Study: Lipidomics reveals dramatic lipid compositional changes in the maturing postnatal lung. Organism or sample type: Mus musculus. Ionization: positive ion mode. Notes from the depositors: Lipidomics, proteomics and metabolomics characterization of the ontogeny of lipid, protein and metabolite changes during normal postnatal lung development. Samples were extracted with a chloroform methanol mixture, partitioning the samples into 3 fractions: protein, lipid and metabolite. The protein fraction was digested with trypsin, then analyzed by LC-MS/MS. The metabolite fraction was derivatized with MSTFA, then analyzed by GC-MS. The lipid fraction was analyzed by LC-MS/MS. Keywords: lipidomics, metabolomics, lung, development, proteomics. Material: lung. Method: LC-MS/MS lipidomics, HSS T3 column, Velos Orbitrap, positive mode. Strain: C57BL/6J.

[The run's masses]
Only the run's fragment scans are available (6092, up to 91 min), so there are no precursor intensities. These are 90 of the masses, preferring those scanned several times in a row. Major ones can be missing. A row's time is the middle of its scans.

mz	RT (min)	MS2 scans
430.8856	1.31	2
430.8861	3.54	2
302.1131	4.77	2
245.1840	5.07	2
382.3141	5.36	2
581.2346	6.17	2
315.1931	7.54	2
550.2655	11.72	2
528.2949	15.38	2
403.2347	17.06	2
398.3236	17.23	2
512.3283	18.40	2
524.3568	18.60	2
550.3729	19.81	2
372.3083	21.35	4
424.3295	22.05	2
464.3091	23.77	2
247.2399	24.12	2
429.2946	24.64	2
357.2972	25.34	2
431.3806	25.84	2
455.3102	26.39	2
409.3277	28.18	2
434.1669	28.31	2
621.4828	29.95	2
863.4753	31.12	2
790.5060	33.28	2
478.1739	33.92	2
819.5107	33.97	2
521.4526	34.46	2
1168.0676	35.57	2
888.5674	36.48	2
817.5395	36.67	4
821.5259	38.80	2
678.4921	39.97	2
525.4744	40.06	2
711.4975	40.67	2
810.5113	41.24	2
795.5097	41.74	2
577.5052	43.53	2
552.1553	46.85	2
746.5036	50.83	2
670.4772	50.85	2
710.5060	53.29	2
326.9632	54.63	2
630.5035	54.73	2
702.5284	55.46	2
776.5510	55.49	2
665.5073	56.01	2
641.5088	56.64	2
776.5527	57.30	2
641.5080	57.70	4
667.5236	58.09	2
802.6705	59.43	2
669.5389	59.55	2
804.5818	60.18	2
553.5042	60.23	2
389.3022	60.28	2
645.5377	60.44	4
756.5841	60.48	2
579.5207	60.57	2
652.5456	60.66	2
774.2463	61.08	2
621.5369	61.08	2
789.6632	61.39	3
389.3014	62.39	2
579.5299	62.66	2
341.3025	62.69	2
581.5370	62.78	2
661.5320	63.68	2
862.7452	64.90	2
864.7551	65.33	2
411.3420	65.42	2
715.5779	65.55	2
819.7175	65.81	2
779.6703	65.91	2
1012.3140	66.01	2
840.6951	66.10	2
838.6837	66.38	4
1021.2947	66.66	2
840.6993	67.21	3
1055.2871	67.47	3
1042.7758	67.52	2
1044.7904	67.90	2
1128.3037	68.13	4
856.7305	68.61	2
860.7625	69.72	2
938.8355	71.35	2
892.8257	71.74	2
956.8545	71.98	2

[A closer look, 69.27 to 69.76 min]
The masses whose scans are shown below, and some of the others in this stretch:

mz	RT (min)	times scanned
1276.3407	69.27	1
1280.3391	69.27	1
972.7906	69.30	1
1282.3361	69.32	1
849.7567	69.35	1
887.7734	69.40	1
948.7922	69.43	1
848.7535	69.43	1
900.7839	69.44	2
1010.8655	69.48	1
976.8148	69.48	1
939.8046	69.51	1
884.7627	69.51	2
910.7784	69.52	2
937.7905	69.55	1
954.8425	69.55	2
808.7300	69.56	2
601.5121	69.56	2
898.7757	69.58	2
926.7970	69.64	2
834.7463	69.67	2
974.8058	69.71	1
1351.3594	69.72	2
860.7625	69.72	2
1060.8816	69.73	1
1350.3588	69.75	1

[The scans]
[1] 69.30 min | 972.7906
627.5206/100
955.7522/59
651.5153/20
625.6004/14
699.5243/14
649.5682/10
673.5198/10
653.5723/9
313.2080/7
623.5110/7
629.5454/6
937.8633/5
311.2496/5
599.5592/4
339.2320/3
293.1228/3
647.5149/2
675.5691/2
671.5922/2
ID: Composition C63H106NO6+; not identified further.

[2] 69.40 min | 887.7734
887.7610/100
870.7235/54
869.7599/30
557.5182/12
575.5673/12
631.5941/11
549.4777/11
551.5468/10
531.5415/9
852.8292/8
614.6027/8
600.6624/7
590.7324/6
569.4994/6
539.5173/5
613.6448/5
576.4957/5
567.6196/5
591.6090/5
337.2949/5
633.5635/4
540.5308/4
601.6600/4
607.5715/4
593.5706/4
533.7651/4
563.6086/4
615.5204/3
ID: Tentative composition C55H103N2O6+. This ion alone may not settle the call.

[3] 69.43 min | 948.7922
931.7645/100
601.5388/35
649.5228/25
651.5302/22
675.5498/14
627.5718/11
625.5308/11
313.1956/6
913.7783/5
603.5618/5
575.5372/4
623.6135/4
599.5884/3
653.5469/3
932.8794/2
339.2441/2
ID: Tentative composition C61H106NO6+. This scan alone may not settle the call.

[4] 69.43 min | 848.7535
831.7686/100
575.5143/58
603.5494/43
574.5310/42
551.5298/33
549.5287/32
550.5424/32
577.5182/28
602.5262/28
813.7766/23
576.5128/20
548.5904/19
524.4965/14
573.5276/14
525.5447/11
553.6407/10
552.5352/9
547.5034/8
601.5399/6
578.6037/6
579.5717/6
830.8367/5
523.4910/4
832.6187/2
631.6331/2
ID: Tentative composition C53H100NO6+. What was isolated is the M+2 isotope of that ion.

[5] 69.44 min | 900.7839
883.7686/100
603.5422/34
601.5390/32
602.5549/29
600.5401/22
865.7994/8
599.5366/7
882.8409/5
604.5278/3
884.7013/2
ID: Tentative composition C57H104NO6+. What was isolated is the M+2 isotope of that ion.

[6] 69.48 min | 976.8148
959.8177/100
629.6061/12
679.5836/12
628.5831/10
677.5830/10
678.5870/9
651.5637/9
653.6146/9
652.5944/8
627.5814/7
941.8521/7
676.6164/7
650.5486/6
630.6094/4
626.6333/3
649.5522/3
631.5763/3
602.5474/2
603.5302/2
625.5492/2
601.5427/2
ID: Tentative composition C63H108NO6+. What was isolated is the M+2 isotope of that ion.

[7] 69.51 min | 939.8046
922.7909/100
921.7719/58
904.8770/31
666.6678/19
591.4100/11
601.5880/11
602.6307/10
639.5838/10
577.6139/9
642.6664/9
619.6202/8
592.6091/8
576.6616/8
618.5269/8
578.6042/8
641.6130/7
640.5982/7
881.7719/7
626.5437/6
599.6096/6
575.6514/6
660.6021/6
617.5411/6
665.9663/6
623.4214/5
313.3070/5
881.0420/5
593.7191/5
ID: Tentative composition C59H107N2O6+. This ion alone may not settle the call.

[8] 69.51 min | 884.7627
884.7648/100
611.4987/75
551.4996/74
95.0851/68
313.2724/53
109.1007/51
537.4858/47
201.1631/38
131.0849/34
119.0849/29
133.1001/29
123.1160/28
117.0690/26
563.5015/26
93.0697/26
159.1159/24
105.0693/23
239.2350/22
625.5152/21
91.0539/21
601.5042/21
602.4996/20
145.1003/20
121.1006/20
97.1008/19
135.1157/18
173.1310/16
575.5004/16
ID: Composition C56H102NO6+; not identified further. Confidence 1.00. Likely class: Glycerolipids.
Peak assignments:
  91.0539 C7H7+
  93.0697 C7H9+
  95.0851 C7H11+
  97.1008 C7H13+
  105.0693 C8H9+
  109.1007 C8H13+
  117.0690 C9H9+
  119.0849 C9H11+
  121.1006 C9H13+
  123.1160 C9H15+
  131.0849 C10H11+
  133.1001 C10H13+
  135.1157 C10H15+
  145.1003 C11H13+
  159.1159 C12H15+
  173.1310 C13H17+
  201.1631 C15H21+
  239.2350 C16H31O+
  313.2724 C19H37O3+
  537.4858 C34H65O4+
  551.4996 C35H67O4+
  563.5015 C36H67O4+
  575.5004 C37H67O4+
  601.5042 C38H67NO4+•
  611.4987 C40H67O4+
  625.5152 C41H69O4+
  884.7648 C56H102NO6+ precursor

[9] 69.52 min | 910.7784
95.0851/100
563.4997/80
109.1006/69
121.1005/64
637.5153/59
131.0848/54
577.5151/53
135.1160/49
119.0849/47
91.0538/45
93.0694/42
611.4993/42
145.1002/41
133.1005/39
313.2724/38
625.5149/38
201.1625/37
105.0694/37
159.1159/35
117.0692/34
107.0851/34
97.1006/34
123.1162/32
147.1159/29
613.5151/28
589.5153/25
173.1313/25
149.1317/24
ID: Lipid: TG 55:6 (C58H100O6, [M+NH4]+). Only the total of carbons and double bonds is known.
Peak assignments:
  91.0538 C7H7+
  93.0694 C7H9+
  95.0851 C7H11+
  97.1006 C7H13+
  105.0694 C8H9+
  107.0851 C8H11+
  109.1006 C8H13+
  117.0692 C9H9+
  119.0849 C9H11+
  121.1005 C9H13+
  123.1162 C9H15+
  131.0848 C10H11+
  133.1005 C10H13+
  135.1160 C10H15+
  145.1002 C11H13+
  147.1159 C11H15+
  149.1317 C11H17+
  159.1159 C12H15+
  173.1313 C13H17+
  201.1625 C15H21+
  313.2724 C19H37O3+
  563.4997 C36H67O4+
  577.5151 C37H69O4+
  589.5153 C38H69O4+
  611.4993 C40H67O4+
  613.5151 C40H69O4+
  625.5149 C41H69O4+
  637.5153 C42H69O4+

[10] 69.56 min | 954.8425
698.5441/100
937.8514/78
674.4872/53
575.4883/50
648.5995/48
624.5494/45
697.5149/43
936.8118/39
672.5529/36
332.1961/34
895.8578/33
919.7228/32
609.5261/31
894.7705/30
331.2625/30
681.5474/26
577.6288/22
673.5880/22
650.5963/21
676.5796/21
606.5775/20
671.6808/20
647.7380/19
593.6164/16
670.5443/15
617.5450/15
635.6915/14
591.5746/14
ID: Tentative composition C61H112NO6+.

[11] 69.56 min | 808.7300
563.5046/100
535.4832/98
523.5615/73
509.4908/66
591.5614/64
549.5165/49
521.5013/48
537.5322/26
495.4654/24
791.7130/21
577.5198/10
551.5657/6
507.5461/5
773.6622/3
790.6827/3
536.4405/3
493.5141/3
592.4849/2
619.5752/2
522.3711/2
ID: Tentative composition C50H98NO6+.

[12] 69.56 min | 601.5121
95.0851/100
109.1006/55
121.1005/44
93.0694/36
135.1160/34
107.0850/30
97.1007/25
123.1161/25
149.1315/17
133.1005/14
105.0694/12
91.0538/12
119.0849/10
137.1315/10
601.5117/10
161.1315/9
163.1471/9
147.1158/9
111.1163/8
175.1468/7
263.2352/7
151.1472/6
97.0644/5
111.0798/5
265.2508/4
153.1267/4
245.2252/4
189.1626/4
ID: C39H69O4+; most likely C39H70O5 as [M+H-H2O]+. No structure assigned. Confidence 0.95.
Peak assignments:
  91.0538 C7H7+
  93.0694 C7H9+
  95.0851 C7H11+
  97.0644 C6H9O+
  97.1007 C7H13+
  105.0694 C8H9+
  107.0850 C8H11+
  109.1006 C8H13+
  111.0798 C7H11O+
  111.1163 C8H15+
  119.0849 C9H11+
  121.1005 C9H13+
  123.1161 C9H15+
  133.1005 C10H13+
  135.1160 C10H15+
  137.1315 C10H17+
  147.1158 C11H15+
  149.1315 C11H17+
  151.1472 C11H19+
  161.1315 C12H17+
  163.1471 C12H19+
  175.1468 C13H19+
  263.2352 C18H31O+
  265.2508 C18H33O+
  601.5117 C39H69O4+ precursor

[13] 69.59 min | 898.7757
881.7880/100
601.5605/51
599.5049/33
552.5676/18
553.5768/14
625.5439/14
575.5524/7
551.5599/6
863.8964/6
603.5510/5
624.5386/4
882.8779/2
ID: Tentative composition C57H104NO6+. This scan alone may not settle the call.

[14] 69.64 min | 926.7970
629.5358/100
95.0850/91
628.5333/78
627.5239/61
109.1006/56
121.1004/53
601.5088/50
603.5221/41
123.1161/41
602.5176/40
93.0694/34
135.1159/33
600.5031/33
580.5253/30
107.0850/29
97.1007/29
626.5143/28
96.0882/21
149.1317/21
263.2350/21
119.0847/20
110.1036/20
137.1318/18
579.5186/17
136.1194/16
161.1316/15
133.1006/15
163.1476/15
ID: Tentative composition C59H106NO6+. What was isolated is the M+2 isotope of that ion. Confidence 0.56.

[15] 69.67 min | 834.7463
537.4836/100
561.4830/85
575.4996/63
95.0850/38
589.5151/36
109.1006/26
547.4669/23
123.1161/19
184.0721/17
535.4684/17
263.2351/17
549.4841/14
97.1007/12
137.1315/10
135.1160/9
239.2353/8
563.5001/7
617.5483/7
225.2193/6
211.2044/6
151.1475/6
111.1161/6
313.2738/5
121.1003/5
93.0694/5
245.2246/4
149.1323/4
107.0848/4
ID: Level 3: TG 49:2 | C52H96O6 | [M+NH4]+.
Peak assignments:
  93.0694 C7H9+
  95.0850 C7H11+
  97.1007 C7H13+
  107.0848 C8H11+
  109.1006 C8H13+
  111.1161 C8H15+
  121.1003 C9H13+
  123.1161 C9H15+
  135.1160 C10H15+
  137.1315 C10H17+
  149.1323 C11H17+
  151.1475 C11H19+
  211.2044 C14H27O+
  225.2193 C15H29O+
  239.2353 C16H31O+
  245.2246 C18H29+
  263.2351 C18H31O+
  535.4684 C34H63O4+
  537.4836 C34H65O4+
  547.4669 C35H63O4+
  549.4841 C35H65O4+
  561.4830 C36H65O4+
  563.5001 C36H67O4+
  575.4996 C37H67O4+
  589.5151 C38H69O4+
  617.5483 C40H73O4+

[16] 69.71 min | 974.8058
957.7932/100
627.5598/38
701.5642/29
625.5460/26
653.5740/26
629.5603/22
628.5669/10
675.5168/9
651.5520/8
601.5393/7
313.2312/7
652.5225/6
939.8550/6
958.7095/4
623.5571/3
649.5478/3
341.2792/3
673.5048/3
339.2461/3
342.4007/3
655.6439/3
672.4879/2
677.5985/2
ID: Tentative composition C63H108NO6+.

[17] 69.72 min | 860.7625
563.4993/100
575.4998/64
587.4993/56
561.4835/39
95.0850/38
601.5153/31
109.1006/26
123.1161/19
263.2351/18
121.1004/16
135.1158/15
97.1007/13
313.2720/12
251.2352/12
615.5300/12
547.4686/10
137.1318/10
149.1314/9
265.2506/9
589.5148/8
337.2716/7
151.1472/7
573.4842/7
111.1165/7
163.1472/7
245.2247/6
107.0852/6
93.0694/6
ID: Level 3: TG 51:3 | C54H98O6 | [M+NH4]+. Sum composition; the individual chains are not resolved.
Peak assignments:
  93.0694 C7H9+
  95.0850 C7H11+
  97.1007 C7H13+
  107.0852 C8H11+
  109.1006 C8H13+
  111.1165 C8H15+
  121.1004 C9H13+
  123.1161 C9H15+
  135.1158 C10H15+
  137.1318 C10H17+
  149.1314 C11H17+
  151.1472 C11H19+
  163.1472 C12H19+
  245.2247 C18H29+
  251.2352 C17H31O+
  263.2351 C18H31O+
  265.2506 C18H33O+
  313.2720 C19H37O3+
  337.2716 C21H37O3+
  547.4686 C35H63O4+
  561.4835 C36H65O4+
  563.4993 C36H67O4+
  573.4842 C37H65O4+
  575.4998 C37H67O4+
  587.4993 C38H67O4+
  589.5148 C38H69O4+
  601.5153 C39H69O4+
  615.5300 C40H71O4+

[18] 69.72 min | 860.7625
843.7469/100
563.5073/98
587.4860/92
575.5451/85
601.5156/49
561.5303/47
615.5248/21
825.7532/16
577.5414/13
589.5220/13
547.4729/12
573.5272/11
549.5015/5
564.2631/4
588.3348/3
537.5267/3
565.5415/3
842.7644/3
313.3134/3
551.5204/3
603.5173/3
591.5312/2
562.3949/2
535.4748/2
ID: Tentative composition C54H102NO6+.

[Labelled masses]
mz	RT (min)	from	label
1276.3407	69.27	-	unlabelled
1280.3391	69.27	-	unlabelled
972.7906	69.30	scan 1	probably C63H106NO6+
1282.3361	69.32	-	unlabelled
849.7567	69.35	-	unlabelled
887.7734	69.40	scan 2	tentatively C55H103N2O6+
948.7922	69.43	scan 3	tentatively C61H106NO6+
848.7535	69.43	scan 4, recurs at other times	perhaps an isotope peak of C53H100NO6+ (perhaps background, or a peak's tail)
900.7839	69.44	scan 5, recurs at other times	perhaps an isotope peak of C57H104NO6+ (perhaps background, or a peak's tail)
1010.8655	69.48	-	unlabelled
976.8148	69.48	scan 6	perhaps an isotope peak of C63H108NO6+
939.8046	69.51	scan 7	tentatively C59H107N2O6+
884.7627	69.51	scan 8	C56H102NO6+
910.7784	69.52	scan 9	TG 55:6, C58H100O6 [M+NH4]+
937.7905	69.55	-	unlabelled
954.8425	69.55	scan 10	tentatively C61H112NO6+
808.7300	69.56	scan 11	tentatively C50H98NO6+
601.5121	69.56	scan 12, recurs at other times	probably C39H70O5 [M+H-H2O]+ (perhaps background, or a peak's tail)
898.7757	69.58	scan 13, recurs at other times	tentatively C57H104NO6+ (perhaps background, or a peak's tail)
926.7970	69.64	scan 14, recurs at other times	perhaps an isotope peak of C59H106NO6+ (perhaps background, or a peak's tail)
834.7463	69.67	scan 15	TG 49:2, C52H96O6 [M+NH4]+
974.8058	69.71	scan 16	tentatively C63H108NO6+
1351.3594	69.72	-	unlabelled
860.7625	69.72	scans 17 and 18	TG 51:3, C54H98O6 [M+NH4]+
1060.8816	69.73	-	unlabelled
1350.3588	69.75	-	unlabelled